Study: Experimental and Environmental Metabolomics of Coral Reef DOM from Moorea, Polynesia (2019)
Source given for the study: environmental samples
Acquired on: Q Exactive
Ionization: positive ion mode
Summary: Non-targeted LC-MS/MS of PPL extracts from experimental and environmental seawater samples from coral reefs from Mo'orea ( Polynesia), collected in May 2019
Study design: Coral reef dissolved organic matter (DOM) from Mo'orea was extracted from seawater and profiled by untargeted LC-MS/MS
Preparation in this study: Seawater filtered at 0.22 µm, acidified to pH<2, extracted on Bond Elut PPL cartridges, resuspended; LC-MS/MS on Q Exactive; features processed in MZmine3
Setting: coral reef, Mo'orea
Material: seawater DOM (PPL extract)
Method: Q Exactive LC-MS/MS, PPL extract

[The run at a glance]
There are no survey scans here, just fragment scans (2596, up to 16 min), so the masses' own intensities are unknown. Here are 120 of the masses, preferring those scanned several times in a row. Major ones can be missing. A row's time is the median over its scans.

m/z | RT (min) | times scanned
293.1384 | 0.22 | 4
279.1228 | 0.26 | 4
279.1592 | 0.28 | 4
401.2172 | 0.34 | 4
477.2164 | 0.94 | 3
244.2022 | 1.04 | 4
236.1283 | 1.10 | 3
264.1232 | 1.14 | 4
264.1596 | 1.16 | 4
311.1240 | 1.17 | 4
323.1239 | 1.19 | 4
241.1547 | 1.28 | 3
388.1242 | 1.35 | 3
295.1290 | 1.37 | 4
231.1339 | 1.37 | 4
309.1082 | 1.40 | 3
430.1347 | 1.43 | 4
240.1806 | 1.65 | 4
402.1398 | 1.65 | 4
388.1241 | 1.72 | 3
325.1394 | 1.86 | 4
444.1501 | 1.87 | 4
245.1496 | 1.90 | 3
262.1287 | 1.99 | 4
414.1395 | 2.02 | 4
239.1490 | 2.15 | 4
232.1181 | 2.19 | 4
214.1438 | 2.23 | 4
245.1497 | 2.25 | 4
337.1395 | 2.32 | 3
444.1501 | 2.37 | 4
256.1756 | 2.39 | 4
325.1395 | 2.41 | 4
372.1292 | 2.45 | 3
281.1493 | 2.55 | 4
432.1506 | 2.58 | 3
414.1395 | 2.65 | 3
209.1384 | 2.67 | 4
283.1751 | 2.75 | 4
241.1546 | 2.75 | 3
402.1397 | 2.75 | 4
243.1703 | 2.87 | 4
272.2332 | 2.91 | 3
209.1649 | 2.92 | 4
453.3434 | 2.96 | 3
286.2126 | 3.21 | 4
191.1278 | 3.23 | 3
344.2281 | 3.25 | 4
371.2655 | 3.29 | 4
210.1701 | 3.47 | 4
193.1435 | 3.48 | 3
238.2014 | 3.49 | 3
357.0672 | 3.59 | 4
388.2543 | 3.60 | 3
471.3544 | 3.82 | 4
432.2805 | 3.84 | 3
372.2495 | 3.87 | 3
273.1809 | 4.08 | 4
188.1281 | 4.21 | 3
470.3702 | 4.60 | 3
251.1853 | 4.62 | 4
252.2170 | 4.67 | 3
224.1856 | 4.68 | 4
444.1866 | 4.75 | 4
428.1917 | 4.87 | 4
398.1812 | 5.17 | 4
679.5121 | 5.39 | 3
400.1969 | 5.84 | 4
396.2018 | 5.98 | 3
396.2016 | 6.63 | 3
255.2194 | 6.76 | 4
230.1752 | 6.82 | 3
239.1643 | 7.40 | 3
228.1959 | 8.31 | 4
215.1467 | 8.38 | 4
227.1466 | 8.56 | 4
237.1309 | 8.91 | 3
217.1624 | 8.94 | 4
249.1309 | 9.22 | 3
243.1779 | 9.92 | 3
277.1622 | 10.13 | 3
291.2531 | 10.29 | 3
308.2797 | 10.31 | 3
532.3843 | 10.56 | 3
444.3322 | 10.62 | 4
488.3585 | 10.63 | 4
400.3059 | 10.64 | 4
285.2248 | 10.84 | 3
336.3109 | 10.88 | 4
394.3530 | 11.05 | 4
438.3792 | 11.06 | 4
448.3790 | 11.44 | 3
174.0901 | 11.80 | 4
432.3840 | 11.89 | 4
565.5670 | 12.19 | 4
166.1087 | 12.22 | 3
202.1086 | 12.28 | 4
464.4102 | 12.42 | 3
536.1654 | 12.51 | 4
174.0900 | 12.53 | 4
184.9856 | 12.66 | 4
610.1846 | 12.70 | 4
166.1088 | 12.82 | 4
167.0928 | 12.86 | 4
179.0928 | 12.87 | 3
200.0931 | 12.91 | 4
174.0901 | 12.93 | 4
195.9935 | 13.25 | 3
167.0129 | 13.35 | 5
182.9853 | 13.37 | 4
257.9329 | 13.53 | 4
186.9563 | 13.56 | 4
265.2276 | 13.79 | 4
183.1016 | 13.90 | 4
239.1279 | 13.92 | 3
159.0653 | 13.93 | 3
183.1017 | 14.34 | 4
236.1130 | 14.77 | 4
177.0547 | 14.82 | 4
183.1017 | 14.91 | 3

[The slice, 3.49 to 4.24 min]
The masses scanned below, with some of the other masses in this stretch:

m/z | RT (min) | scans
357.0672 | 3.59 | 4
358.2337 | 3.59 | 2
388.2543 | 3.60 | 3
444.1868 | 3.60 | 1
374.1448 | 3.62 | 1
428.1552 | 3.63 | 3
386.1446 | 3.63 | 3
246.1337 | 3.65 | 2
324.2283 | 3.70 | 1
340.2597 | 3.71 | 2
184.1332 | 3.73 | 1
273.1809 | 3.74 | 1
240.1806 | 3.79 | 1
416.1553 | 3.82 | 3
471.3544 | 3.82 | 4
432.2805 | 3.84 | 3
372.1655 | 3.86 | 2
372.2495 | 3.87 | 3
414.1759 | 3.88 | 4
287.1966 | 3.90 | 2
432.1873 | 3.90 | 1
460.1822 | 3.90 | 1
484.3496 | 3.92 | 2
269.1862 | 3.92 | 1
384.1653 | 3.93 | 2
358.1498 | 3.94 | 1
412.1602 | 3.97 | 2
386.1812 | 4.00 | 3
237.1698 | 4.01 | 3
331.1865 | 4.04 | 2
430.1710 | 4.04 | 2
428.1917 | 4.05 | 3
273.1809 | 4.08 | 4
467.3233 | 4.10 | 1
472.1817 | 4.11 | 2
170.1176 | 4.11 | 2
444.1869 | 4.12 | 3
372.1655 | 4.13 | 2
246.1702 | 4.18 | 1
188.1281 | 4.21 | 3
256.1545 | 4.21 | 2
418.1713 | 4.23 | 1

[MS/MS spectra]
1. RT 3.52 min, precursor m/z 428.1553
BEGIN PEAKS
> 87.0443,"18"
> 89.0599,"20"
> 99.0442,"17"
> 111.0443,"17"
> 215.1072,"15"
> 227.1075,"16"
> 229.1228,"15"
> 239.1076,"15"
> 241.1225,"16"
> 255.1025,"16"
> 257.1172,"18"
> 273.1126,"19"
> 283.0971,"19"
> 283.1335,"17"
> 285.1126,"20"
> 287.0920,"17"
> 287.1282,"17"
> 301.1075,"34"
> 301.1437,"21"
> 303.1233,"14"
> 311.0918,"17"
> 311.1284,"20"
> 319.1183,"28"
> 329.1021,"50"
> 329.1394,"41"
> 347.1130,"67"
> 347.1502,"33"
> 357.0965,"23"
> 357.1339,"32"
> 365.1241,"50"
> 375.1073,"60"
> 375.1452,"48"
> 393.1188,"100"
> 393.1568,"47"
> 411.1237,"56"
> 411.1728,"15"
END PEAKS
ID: Ion C19H26NO10+, likely [M+NH4]+ of C19H22O10; structure open.
Annotated peaks:
- 393.1188 C19H21O9+ (loss of H2O + NH3)
- 375.1073 C19H19O8+ (loss of 2 H2O + NH3)
- 365.1241 C18H21O8+ (loss of CH5NO2)
- 357.0965 C19H17O7+
- 347.1130 C18H19O7+
- 329.1021 C18H17O6+
- 319.1183 C17H19O6+
- 311.0918 C18H15O5+
- 303.1233 C17H19O5+
- 301.1437 C18H21O4+
- 301.1075 C17H17O5+
- 287.1282 C17H19O4+
- 287.0920 C16H15O5+
- 285.1126 C17H17O4+
- 283.1335 C18H19O3+
- 283.0971 C17H15O4+
- 273.1126 C16H17O4+
- 257.1172 C16H17O3+
- 255.1025 C16H15O3+
- 241.1225 C16H17O2+
- 239.1076 C16H15O2+
- 229.1228 C15H17O2+
- 227.1075 C15H15O2+
- 215.1072 C14H15O2+
- 111.0443 C6H7O2+
- 99.0442 C5H7O2+
- 89.0599 C4H9O2+
- 87.0443 C4H7O2+

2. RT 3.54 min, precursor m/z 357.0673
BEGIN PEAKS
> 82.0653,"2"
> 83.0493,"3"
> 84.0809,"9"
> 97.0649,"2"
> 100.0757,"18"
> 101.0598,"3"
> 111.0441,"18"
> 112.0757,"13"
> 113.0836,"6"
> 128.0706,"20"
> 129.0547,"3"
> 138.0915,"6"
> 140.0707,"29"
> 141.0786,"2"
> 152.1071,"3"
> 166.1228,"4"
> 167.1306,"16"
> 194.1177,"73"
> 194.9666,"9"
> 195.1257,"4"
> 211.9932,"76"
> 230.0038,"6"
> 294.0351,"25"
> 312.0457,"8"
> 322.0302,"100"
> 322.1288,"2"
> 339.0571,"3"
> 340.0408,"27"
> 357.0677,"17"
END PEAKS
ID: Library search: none. Tentative formulas, best first: C15H18ClN2O4S+ 0.59; C14H18N2O5PS+ 0.39. Top candidate: [M+H]+ of C15H17ClN2O4S. Under C15H18ClN2O4S+: assigned ions: 340.0408 C15H15ClNO4S+, 322.0302 C15H13ClNO3S+, 312.0457 C14H15ClNO3S+, 294.0351 C14H13ClNO2S+, 230.0038 C9H9ClNO2S+, 211.9932 C9H7ClNOS+, 194.9666 C9H4ClOS+, 194.1177 C11H16NO2+, 166.1228 C10H16NO+, 140.0707 C7H10NO2+, 138.0915 C8H12NO+, 128.0706 C6H10NO2+, 112.0757 C6H10NO+, 111.0441 C6H7O2+, 100.0757 C5H10NO+, 84.0809 C5H10N+. Precursor loses NH3 to 340.0408, H2O + NH3 to 322.0302.

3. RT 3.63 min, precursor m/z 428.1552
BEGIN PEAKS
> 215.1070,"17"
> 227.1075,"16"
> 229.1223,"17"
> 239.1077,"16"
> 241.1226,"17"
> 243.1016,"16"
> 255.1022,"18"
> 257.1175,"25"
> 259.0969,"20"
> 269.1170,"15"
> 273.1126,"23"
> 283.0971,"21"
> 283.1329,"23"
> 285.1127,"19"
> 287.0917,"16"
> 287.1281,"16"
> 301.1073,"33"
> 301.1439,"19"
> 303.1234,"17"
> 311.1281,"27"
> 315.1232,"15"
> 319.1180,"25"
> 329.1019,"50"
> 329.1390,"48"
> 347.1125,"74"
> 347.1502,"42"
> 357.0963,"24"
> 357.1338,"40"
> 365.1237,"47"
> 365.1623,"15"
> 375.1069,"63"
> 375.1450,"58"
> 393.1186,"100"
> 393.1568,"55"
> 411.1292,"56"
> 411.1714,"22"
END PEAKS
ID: Ion C19H26NO10+, likely [M+NH4]+ of C19H22O10; structure open.
Annotated peaks:
- 411.1292 C19H23O10+ (loss of NH3)
- 393.1186 C19H21O9+ (loss of H2O + NH3)
- 375.1069 C19H19O8+ (loss of 2 H2O + NH3)
- 365.1237 C18H21O8+ (loss of CH5NO2)
- 357.0963 C19H17O7+
- 347.1125 C18H19O7+
- 329.1019 C18H17O6+
- 319.1180 C17H19O6+
- 315.1232 C18H19O5+
- 303.1234 C17H19O5+
- 301.1439 C18H21O4+
- 301.1073 C17H17O5+
- 287.1281 C17H19O4+
- 287.0917 C16H15O5+
- 285.1127 C17H17O4+
- 283.1329 C18H19O3+
- 283.0971 C17H15O4+
- 273.1126 C16H17O4+
- 269.1170 C17H17O3+
- 259.0969 C15H15O4+
- 257.1175 C16H17O3+
- 255.1022 C16H15O3+
- 243.1016 C15H15O3+
- 241.1226 C16H17O2+
- 239.1077 C16H15O2+
- 229.1223 C15H17O2+
- 227.1075 C15H15O2+
- 215.1070 C14H15O2+

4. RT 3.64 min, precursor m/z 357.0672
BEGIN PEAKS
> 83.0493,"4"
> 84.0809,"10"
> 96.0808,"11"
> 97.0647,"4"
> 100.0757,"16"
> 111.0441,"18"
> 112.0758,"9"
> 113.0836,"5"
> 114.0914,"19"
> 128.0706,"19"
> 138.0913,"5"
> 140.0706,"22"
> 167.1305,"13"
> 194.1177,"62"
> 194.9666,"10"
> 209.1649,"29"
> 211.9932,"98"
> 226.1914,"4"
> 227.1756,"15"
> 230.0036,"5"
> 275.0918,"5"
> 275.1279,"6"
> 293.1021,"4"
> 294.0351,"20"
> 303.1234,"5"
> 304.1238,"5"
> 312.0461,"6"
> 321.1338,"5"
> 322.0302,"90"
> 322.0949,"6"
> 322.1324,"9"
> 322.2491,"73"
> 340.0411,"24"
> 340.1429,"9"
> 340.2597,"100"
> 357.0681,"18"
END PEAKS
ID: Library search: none. No confident formula. Precursor loses NH3 to 340.0411, H2O + NH3 to 322.0302. By mass alone: 140.0706 C7H10NO2+, 128.0706 C6H10NO2+, 114.0914 C6H12NO+, 112.0758 C6H10NO+, 111.0441 C6H7O2+, 100.0757 C5H10NO+, 96.0808 C6H10N+, 84.0809 C5H10N+.

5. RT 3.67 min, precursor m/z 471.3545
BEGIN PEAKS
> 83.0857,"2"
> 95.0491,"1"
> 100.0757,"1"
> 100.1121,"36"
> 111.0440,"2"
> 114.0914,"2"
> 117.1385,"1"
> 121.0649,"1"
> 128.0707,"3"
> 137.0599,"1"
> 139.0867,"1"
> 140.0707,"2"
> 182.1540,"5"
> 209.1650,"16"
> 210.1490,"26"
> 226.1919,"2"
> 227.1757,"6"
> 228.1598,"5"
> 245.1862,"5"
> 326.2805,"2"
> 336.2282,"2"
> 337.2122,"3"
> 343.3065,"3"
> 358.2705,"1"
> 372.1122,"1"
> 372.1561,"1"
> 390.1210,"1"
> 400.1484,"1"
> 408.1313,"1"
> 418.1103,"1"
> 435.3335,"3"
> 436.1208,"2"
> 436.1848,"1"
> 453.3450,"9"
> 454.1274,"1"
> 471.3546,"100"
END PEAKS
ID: [M+H]+ of C24H46N4O5; a weak lead is NCCCCCCNC(=O)CCCCC(=O)NCCCCCCNC(=O)CCCCC(=O)O or something close to it.
Candidates for C24H46N4O5 [M+H]+, with the chance of each:
- NCCCCCCNC(=O)CCCCC(=O)NCCCCCCNC(=O)CCCCC(=O)O (39%)
- other (61%)
Annotated peaks:
- 471.3546 C24H47N4O5+ (precursor)
- 453.3450 C24H45N4O4+ (loss of H2O)
- 435.3335 C24H43N4O3+ (loss of 2 H2O)
- 343.3065 C18H39N4O2+
- 326.2805 C18H36N3O2+
- 245.1862 C12H25N2O3+
- 228.1598 C12H22NO3+
- 227.1757 C12H23N2O2+
- 226.1919 C12H24N3O+
- 210.1490 C12H20NO2+
- 209.1650 C12H21N2O+
- 182.1540 C11H20NO+
- 140.0707 C7H10NO2+
- 128.0707 C6H10NO2+
- 114.0914 C6H12NO+
- 111.0440 C6H7O2+
- 100.1121 C6H14N+
- 83.0857 C6H11+

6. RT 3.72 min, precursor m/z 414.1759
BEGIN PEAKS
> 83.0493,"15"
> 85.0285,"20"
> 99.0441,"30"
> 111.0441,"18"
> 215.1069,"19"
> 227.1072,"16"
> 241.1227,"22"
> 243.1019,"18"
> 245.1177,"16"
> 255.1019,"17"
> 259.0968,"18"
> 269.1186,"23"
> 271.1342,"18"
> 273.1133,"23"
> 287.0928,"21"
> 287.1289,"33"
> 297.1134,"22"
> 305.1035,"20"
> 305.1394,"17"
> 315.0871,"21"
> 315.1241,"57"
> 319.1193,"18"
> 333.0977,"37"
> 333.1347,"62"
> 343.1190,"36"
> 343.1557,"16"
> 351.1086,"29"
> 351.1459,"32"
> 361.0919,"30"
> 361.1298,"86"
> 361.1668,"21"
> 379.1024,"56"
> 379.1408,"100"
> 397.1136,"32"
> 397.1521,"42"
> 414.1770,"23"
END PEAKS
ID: Ion C19H28NO9+, likely [M+NH4]+ of C19H24O9; structure open.

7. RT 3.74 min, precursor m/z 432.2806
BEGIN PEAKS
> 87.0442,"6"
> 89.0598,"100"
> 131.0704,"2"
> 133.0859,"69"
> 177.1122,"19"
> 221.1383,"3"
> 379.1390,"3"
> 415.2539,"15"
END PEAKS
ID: Likely Nonaethylene glycol, OCCOCCOCCOCCOCCOCCOCCOCCOCCO (C18H38O10, [M+NH4]+). Likely class: Organooxygen compounds.
Candidates for C18H38O10 [M+NH4]+, with the chance of each:
- Nonaethylene glycol, OCCOCCOCCOCCOCCOCCOCCOCCOCCO (88%)
- other (12%)
Annotated peaks:
- 415.2539 C18H39O10+ (loss of NH3)
- 177.1122 C8H17O4+ from *CCOCCOCCOCCO
- 133.0859 C6H13O3+ from *CCOCCOCCO
- 89.0598 C4H9O2+ from *CCOCCO
- 87.0442 C4H7O2+

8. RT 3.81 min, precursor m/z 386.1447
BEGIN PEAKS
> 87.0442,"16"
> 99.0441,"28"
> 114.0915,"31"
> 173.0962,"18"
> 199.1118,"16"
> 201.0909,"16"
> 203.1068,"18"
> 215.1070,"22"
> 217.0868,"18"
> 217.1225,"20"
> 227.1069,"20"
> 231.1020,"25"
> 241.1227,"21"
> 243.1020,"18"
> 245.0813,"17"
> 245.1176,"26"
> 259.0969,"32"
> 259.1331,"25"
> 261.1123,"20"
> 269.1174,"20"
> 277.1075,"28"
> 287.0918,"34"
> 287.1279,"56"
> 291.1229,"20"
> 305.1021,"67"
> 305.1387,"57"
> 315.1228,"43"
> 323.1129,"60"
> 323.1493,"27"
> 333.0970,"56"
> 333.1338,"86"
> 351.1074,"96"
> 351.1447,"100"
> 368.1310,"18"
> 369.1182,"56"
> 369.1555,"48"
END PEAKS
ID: The ion is C17H24NO9+.
Annotated peaks:
- 369.1182 C17H21O9+ (loss of NH3)
- 351.1074 C17H19O8+ (loss of H2O + NH3)
- 333.0970 C17H17O7+ (loss of 2 H2O + NH3)
- 323.1129 C16H19O7+ (loss of CH5NO2)
- 305.1021 C16H17O6+
- 291.1229 C16H19O5+ (loss of CH5NO4)
- 287.0918 C16H15O5+
- 277.1075 C15H17O5+
- 261.1123 C15H17O4+
- 259.1331 C16H19O3+
- 259.0969 C15H15O4+
- 245.1176 C15H17O3+
- 245.0813 C14H13O4+
- 243.1020 C15H15O3+
- 241.1227 C16H17O2+
- 231.1020 C14H15O3+
- 227.1069 C15H15O2+
- 217.1225 C14H17O2+
- 217.0868 C13H13O3+
- 215.1070 C14H15O2+
- 203.1068 C13H15O2+
- 201.0909 C13H13O2+
- 199.1118 C14H15O+
- 173.0962 C12H13O+
- 99.0441 C5H7O2+
- 87.0442 C4H7O2+

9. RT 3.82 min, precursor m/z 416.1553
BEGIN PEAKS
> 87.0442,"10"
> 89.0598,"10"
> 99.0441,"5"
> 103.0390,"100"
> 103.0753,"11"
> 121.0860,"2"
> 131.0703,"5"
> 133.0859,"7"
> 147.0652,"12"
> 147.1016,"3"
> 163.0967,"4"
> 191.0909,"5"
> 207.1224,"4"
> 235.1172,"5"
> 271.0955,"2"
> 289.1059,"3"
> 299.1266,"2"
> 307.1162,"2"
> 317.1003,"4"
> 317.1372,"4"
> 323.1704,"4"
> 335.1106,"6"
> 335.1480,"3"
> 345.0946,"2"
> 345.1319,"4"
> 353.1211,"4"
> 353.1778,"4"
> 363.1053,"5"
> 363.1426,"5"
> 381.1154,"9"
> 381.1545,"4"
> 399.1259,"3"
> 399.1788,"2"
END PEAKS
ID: Ion C18H26NO10+, likely [M+NH4]+ of C18H22O10; structure open.
Annotated peaks:
- 235.1172 C10H19O6+
- 191.0909 C8H15O5+
- 147.0652 C6H11O4+
- 133.0859 C6H13O3+
- 131.0703 C6H11O3+
- 103.0753 C5H11O2+
- 103.0390 C4H7O3+
- 99.0441 C5H7O2+
- 89.0598 C4H9O2+
- 87.0442 C4H7O2+

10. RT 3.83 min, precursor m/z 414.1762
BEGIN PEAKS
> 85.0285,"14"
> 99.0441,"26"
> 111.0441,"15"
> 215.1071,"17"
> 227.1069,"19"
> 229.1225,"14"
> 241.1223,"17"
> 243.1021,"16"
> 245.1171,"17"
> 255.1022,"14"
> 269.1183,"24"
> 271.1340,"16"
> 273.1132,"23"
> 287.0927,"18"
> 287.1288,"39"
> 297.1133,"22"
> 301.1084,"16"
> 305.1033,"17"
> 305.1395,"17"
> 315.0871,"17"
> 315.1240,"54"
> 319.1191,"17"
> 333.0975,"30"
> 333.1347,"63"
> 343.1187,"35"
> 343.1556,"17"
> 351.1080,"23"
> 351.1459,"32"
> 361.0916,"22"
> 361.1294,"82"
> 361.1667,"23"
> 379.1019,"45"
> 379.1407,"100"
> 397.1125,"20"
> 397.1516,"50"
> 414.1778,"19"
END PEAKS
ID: Ion C19H28NO9+, likely [M+NH4]+ of C19H24O9; structure open.

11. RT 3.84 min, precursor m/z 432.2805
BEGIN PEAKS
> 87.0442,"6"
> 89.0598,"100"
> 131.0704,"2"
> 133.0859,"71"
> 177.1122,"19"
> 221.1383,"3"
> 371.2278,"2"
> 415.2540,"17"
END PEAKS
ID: Likely Nonaethylene glycol, OCCOCCOCCOCCOCCOCCOCCOCCOCCO (C18H38O10, [M+NH4]+). Likely class: Organooxygen compounds.
Candidates for C18H38O10 [M+NH4]+, with the chance of each:
- Nonaethylene glycol, OCCOCCOCCOCCOCCOCCOCCOCCOCCO (88%)
- other (12%)
Annotated peaks:
- 415.2540 C18H39O10+ (loss of NH3)
- 177.1122 C8H17O4+ from *CCOCCOCCOCCO
- 133.0859 C6H13O3+ from *CCOCCOCCO
- 89.0598 C4H9O2+ from *CCOCCO
- 87.0442 C4H7O2+

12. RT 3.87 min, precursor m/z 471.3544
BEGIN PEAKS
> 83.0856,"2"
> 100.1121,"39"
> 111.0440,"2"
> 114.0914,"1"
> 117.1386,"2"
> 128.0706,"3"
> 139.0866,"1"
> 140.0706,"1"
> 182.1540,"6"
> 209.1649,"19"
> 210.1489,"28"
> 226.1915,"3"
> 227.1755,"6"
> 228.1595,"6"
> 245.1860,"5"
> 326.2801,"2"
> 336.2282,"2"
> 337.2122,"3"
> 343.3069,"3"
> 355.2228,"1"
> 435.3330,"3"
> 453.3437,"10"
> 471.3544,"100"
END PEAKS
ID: [M+H]+ of C24H46N4O5; a weak lead is NCCCCCCNC(=O)CCCCC(=O)NCCCCCCNC(=O)CCCCC(=O)O or something close to it.
Candidates for C24H46N4O5 [M+H]+, with the chance of each:
- NCCCCCCNC(=O)CCCCC(=O)NCCCCCCNC(=O)CCCCC(=O)O (40%)
- other (60%)
Annotated peaks:
- 471.3544 C24H47N4O5+ (precursor)
- 453.3437 C24H45N4O4+ (loss of H2O)
- 435.3330 C24H43N4O3+ (loss of 2 H2O)
- 343.3069 C18H39N4O2+
- 326.2801 C18H36N3O2+
- 245.1860 C12H25N2O3+
- 228.1595 C12H22NO3+
- 227.1755 C12H23N2O2+
- 226.1915 C12H24N3O+
- 210.1489 C12H20NO2+
- 209.1649 C12H21N2O+
- 182.1540 C11H20NO+
- 128.0706 C6H10NO2+
- 117.1386 C6H17N2+
- 111.0440 C6H7O2+
- 100.1121 C6H14N+
- 83.0856 C6H11+

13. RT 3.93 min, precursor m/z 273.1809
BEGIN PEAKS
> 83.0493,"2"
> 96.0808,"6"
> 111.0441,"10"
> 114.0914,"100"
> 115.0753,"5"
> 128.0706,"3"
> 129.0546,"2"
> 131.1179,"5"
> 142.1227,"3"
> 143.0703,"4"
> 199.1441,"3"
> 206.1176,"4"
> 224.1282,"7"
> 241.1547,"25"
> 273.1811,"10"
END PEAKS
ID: Ion C13H25N2O4+, likely [M+H]+ of C13H24N2O4; structure open. Likely class: Fatty Acyls.
Candidates for C13H24N2O4 [M+H]+, with the chance of each:
- NC(=O)CCCCCNC(=O)CCCCCC(=O)O (in silico) (7%)
- COC(=O)CCCCC(=O)NCCCCCC(N)=O (in silico) (5%)
- other (88%)
Annotated peaks:
- 273.1811 C13H25N2O4+ (precursor)
- 241.1547 C12H21N2O3+ (loss of CH4O)
- 224.1282 C12H18NO3+
- 206.1176 C12H16NO2+
- 131.1179 C6H15N2O+
- 115.0753 C6H11O2+
- 114.0914 C6H12NO+
- 111.0441 C6H7O2+
- 96.0808 C6H10N+

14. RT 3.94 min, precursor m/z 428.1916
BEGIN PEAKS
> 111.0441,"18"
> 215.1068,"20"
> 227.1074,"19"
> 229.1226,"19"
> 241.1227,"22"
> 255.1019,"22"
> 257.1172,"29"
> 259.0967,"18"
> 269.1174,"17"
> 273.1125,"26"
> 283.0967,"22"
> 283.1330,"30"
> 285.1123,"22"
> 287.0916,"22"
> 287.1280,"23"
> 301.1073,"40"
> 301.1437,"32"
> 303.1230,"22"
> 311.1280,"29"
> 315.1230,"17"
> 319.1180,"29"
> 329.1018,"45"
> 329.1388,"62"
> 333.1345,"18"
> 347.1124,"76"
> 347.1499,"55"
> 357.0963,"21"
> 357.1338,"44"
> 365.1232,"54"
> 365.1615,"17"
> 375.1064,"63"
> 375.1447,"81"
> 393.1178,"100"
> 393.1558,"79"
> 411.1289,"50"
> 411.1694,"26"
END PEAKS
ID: Ion C20H30NO9+, likely [M+NH4]+ of C20H26O9; structure open.
Annotated peaks:
- 393.1558 C20H25O8+ (loss of H2O + NH3)
- 375.1447 C20H23O7+ (loss of 2 H2O + NH3)
- 365.1232 C18H21O8+
- 357.1338 C20H21O6+
- 347.1499 C19H23O6+
- 347.1124 C18H19O7+
- 333.1345 C18H21O6+
- 329.1388 C19H21O5+
- 329.1018 C18H17O6+
- 319.1180 C17H19O6+
- 315.1230 C18H19O5+
- 311.1280 C19H19O4+
- 303.1230 C17H19O5+
- 301.1437 C18H21O4+
- 301.1073 C17H17O5+
- 287.1280 C17H19O4+
- 285.1123 C17H17O4+
- 283.1330 C18H19O3+
- 283.0967 C17H15O4+
- 269.1174 C17H17O3+
- 229.1226 C15H17O2+
- 227.1074 C15H15O2+
- 215.1068 C14H15O2+
- 111.0441 C6H7O2+

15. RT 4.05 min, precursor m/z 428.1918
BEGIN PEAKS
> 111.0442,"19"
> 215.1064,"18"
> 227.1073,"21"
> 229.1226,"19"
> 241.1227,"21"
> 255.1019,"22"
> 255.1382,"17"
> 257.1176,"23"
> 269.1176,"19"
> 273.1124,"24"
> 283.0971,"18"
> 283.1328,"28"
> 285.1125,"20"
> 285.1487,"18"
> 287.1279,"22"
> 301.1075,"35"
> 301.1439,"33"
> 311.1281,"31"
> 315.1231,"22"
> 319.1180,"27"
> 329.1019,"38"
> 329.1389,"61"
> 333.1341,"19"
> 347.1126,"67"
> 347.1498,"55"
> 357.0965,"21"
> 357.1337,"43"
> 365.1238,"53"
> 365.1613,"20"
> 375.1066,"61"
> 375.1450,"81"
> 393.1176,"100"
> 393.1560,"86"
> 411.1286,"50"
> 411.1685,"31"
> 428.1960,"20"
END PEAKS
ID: Ion C20H30NO9+, likely [M+NH4]+ of C20H26O9; structure open.
Annotated peaks:
- 428.1960 C20H30NO9+ (precursor)
- 375.1450 C20H23O7+ (loss of 2 H2O + NH3)
- 365.1238 C18H21O8+
- 357.1337 C20H21O6+
- 347.1498 C19H23O6+
- 347.1126 C18H19O7+
- 333.1341 C18H21O6+
- 329.1389 C19H21O5+
- 329.1019 C18H17O6+
- 319.1180 C17H19O6+
- 315.1231 C18H19O5+
- 311.1281 C19H19O4+
- 301.1439 C18H21O4+
- 301.1075 C17H17O5+
- 287.1279 C17H19O4+
- 285.1487 C18H21O3+
- 285.1125 C17H17O4+
- 283.1328 C18H19O3+
- 283.0971 C17H15O4+
- 269.1176 C17H17O3+
- 255.1382 C17H19O2+
- 229.1226 C15H17O2+
- 227.1073 C15H15O2+
- 215.1064 C14H15O2+
- 111.0442 C6H7O2+

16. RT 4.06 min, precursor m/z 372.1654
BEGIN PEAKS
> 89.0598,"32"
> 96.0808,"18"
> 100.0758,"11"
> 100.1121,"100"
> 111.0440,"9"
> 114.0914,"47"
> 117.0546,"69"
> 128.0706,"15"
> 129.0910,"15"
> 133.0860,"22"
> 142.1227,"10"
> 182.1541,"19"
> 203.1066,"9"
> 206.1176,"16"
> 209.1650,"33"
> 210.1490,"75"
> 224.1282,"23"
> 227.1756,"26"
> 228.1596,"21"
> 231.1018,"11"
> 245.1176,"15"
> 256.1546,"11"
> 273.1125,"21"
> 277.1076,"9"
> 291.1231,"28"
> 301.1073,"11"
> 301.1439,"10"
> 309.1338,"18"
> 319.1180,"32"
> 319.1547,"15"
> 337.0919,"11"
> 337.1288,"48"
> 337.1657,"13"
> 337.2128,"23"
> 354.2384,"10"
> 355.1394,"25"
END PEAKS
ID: The ion is C17H26NO8+. This scan alone may not settle the call.
Annotated peaks:
- 355.1394 C17H23O8+ (loss of NH3)
- 337.1288 C17H21O7+ (loss of H2O + NH3)
- 319.1180 C17H19O6+ (loss of 2 H2O + NH3)
- 309.1338 C16H21O6+ (loss of CH5NO2)
- 301.1073 C17H17O5+
- 291.1231 C16H19O5+
- 277.1076 C15H17O5+
- 273.1125 C16H17O4+
- 256.1546 C13H22NO4+
- 245.1176 C15H17O3+
- 231.1018 C14H15O3+
- 228.1596 C12H22NO3+
- 224.1282 C12H18NO3+
- 210.1490 C12H20NO2+
- 206.1176 C12H16NO2+
- 203.1066 C13H15O2+
- 182.1541 C11H20NO+
- 133.0860 C6H13O3+
- 129.0910 C7H13O2+
- 117.0546 C5H9O3+
- 111.0440 C6H7O2+
- 89.0598 C4H9O2+

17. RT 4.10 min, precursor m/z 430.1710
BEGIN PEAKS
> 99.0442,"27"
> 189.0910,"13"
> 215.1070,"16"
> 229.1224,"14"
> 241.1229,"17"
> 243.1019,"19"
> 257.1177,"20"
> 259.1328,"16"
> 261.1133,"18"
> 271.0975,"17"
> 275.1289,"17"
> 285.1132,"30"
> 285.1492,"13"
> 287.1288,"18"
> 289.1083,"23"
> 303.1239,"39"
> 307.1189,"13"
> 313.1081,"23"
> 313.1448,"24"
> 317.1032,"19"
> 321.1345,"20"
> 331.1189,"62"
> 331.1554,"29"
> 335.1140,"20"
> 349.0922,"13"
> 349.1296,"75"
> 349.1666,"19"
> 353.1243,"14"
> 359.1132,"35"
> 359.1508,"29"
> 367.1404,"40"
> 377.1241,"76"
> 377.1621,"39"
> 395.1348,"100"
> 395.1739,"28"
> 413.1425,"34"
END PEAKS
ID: Ion C19H28NO10+, likely [M+NH4]+ of C19H24O10; structure open.

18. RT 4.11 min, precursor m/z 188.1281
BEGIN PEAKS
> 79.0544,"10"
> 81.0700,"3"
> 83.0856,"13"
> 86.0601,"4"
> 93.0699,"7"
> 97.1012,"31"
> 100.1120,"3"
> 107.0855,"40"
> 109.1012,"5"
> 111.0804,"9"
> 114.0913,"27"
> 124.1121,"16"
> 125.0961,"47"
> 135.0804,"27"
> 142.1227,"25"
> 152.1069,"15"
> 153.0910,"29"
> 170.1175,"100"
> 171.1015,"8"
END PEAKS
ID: Tentatively 9-amino-9-oxononanoic acid, NC(=O)CCCCCCCC(=O)O (C9H17NO3, [M+H]+). Likely class: Fatty Acyls.
Candidates for C9H17NO3 [M+H]+, with the chance of each:
- 9-amino-9-oxononanoic acid, NC(=O)CCCCCCCC(=O)O (53%)
- 8-amino-7-oxononanoic acid, CC(N)C(=O)CCCCCC(=O)O (7%)
- 8-amino-2-methyl-8-oxooctanoic acid, CC(CCCCCC(N)=O)C(=O)O (5%)
- other (35%)
Annotated peaks:
- 171.1015 C9H15O3+ (loss of NH3)
- 170.1175 C9H16NO2+ (loss of H2O)
- 153.0910 C9H13O2+ (loss of H2O + NH3)
- 152.1069 C9H14NO+ (loss of 2 H2O)
- 142.1227 C8H16NO+ (loss of CH2O2)
- 135.0804 C9H11O+ (loss of 2 H2O + NH3)
- 125.0961 C8H13O+ (loss of CH5NO2)
- 124.1121 C8H14N+ (loss of CH2O2 + H2O)
- 114.0913 C6H12NO+ (loss of C3H6O2)
- 111.0804 C7H11O+ (loss of C2H7NO2)
- 109.1012 C8H13+ (loss of CH5NO3)
- 107.0855 C8H11+
- 97.1012 C7H13+ (loss of C2H5NO3)
- 93.0699 C7H9+
- 83.0856 C6H11+
- 79.0544 C6H7+

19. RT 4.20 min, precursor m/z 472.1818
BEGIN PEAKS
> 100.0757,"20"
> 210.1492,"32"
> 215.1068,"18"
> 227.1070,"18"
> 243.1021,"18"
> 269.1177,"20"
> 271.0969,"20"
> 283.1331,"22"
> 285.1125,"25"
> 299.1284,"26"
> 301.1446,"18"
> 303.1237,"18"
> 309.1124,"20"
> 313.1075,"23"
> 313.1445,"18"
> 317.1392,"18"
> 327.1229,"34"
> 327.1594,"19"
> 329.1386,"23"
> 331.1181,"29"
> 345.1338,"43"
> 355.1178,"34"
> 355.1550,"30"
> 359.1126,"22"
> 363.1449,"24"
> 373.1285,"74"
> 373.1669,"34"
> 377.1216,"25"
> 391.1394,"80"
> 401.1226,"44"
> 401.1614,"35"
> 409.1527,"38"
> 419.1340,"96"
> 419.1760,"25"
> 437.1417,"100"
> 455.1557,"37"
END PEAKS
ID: The ion is C21H30NO11+.
Annotated peaks:
- 455.1557 C21H27O11+ (loss of NH3)
- 419.1340 C21H23O9+ (loss of 2 H2O + NH3)
- 401.1226 C21H21O8+
- 391.1394 C20H23O8+
- 373.1285 C20H21O7+
- 363.1449 C19H23O7+
- 359.1126 C19H19O7+
- 355.1178 C20H19O6+
- 345.1338 C19H21O6+
- 331.1181 C18H19O6+
- 329.1386 C19H21O5+
- 327.1594 C20H23O4+
- 327.1229 C19H19O5+
- 317.1392 C18H21O5+
- 313.1445 C19H21O4+
- 313.1075 C18H17O5+
- 309.1124 C19H17O4+
- 303.1237 C17H19O5+
- 301.1446 C18H21O4+
- 299.1284 C18H19O4+
- 283.1331 C18H19O3+
- 243.1021 C15H15O3+
- 227.1070 C15H15O2+
- 215.1068 C14H15O2+
- 210.1492 C12H20NO2+

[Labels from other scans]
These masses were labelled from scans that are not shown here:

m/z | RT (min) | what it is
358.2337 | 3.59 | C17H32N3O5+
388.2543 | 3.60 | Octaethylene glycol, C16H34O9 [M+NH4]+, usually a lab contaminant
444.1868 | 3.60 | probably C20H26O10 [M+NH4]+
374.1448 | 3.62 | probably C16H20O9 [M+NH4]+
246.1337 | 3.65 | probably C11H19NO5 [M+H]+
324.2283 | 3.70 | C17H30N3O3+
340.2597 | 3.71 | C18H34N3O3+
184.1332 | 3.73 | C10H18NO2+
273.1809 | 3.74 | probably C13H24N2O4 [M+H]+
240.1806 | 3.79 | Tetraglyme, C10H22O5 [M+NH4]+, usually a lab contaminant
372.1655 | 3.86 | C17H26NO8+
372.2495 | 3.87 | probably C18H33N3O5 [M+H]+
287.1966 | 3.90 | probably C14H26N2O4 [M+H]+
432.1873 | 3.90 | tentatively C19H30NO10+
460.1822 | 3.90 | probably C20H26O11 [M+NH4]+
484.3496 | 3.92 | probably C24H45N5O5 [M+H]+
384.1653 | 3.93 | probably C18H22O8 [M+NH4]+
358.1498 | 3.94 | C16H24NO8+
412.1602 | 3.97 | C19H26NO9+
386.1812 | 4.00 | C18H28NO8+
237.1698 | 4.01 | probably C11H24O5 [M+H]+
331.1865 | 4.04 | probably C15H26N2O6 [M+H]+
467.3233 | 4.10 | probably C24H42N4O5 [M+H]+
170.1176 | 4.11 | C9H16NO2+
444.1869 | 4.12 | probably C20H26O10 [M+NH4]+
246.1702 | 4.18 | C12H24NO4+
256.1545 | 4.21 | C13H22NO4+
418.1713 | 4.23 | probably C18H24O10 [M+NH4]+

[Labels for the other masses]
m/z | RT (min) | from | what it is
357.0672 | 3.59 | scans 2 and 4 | unlabelled
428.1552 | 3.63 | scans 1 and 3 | probably C19H22O10 [M+NH4]+
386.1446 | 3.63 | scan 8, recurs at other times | C17H24NO9+ (perhaps background, or a peak's tail)
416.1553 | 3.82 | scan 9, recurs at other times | probably C18H22O10 [M+NH4]+ (perhaps background, or a peak's tail)
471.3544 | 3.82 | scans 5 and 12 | tentatively NCCCCCCNC(=O)CCCCC(=O)NCCCCCCNC(=O)CCCCC(=O)O or an isomer, C24H46N4O5 [M+H]+, usually a lab contaminant
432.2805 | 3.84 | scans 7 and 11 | likely Nonaethylene glycol, C18H38O10 [M+NH4]+, usually a lab contaminant
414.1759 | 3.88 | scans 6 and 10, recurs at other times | probably C19H24O9 [M+NH4]+ (perhaps background, or a peak's tail)
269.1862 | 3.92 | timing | probably [M+H-H2O]+ of the molecule that gives 287.1966 (C14H26N2O4)
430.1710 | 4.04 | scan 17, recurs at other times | probably C19H24O10 [M+NH4]+ (perhaps background, or a peak's tail)
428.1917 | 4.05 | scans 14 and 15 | probably C20H26O9 [M+NH4]+
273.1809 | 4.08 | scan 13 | probably C13H24N2O4 [M+H]+
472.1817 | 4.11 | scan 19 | C21H30NO11+
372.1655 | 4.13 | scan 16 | probably C17H26NO8+
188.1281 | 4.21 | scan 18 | tentatively 9-amino-9-oxononanoic acid, C9H17NO3 [M+H]+

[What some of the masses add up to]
- At 3.90 min, 2 masses probably come from one molecule, C14H26N2O4: 287.1966 [M+H]+ and 269.1862 [M+H-H2O]+.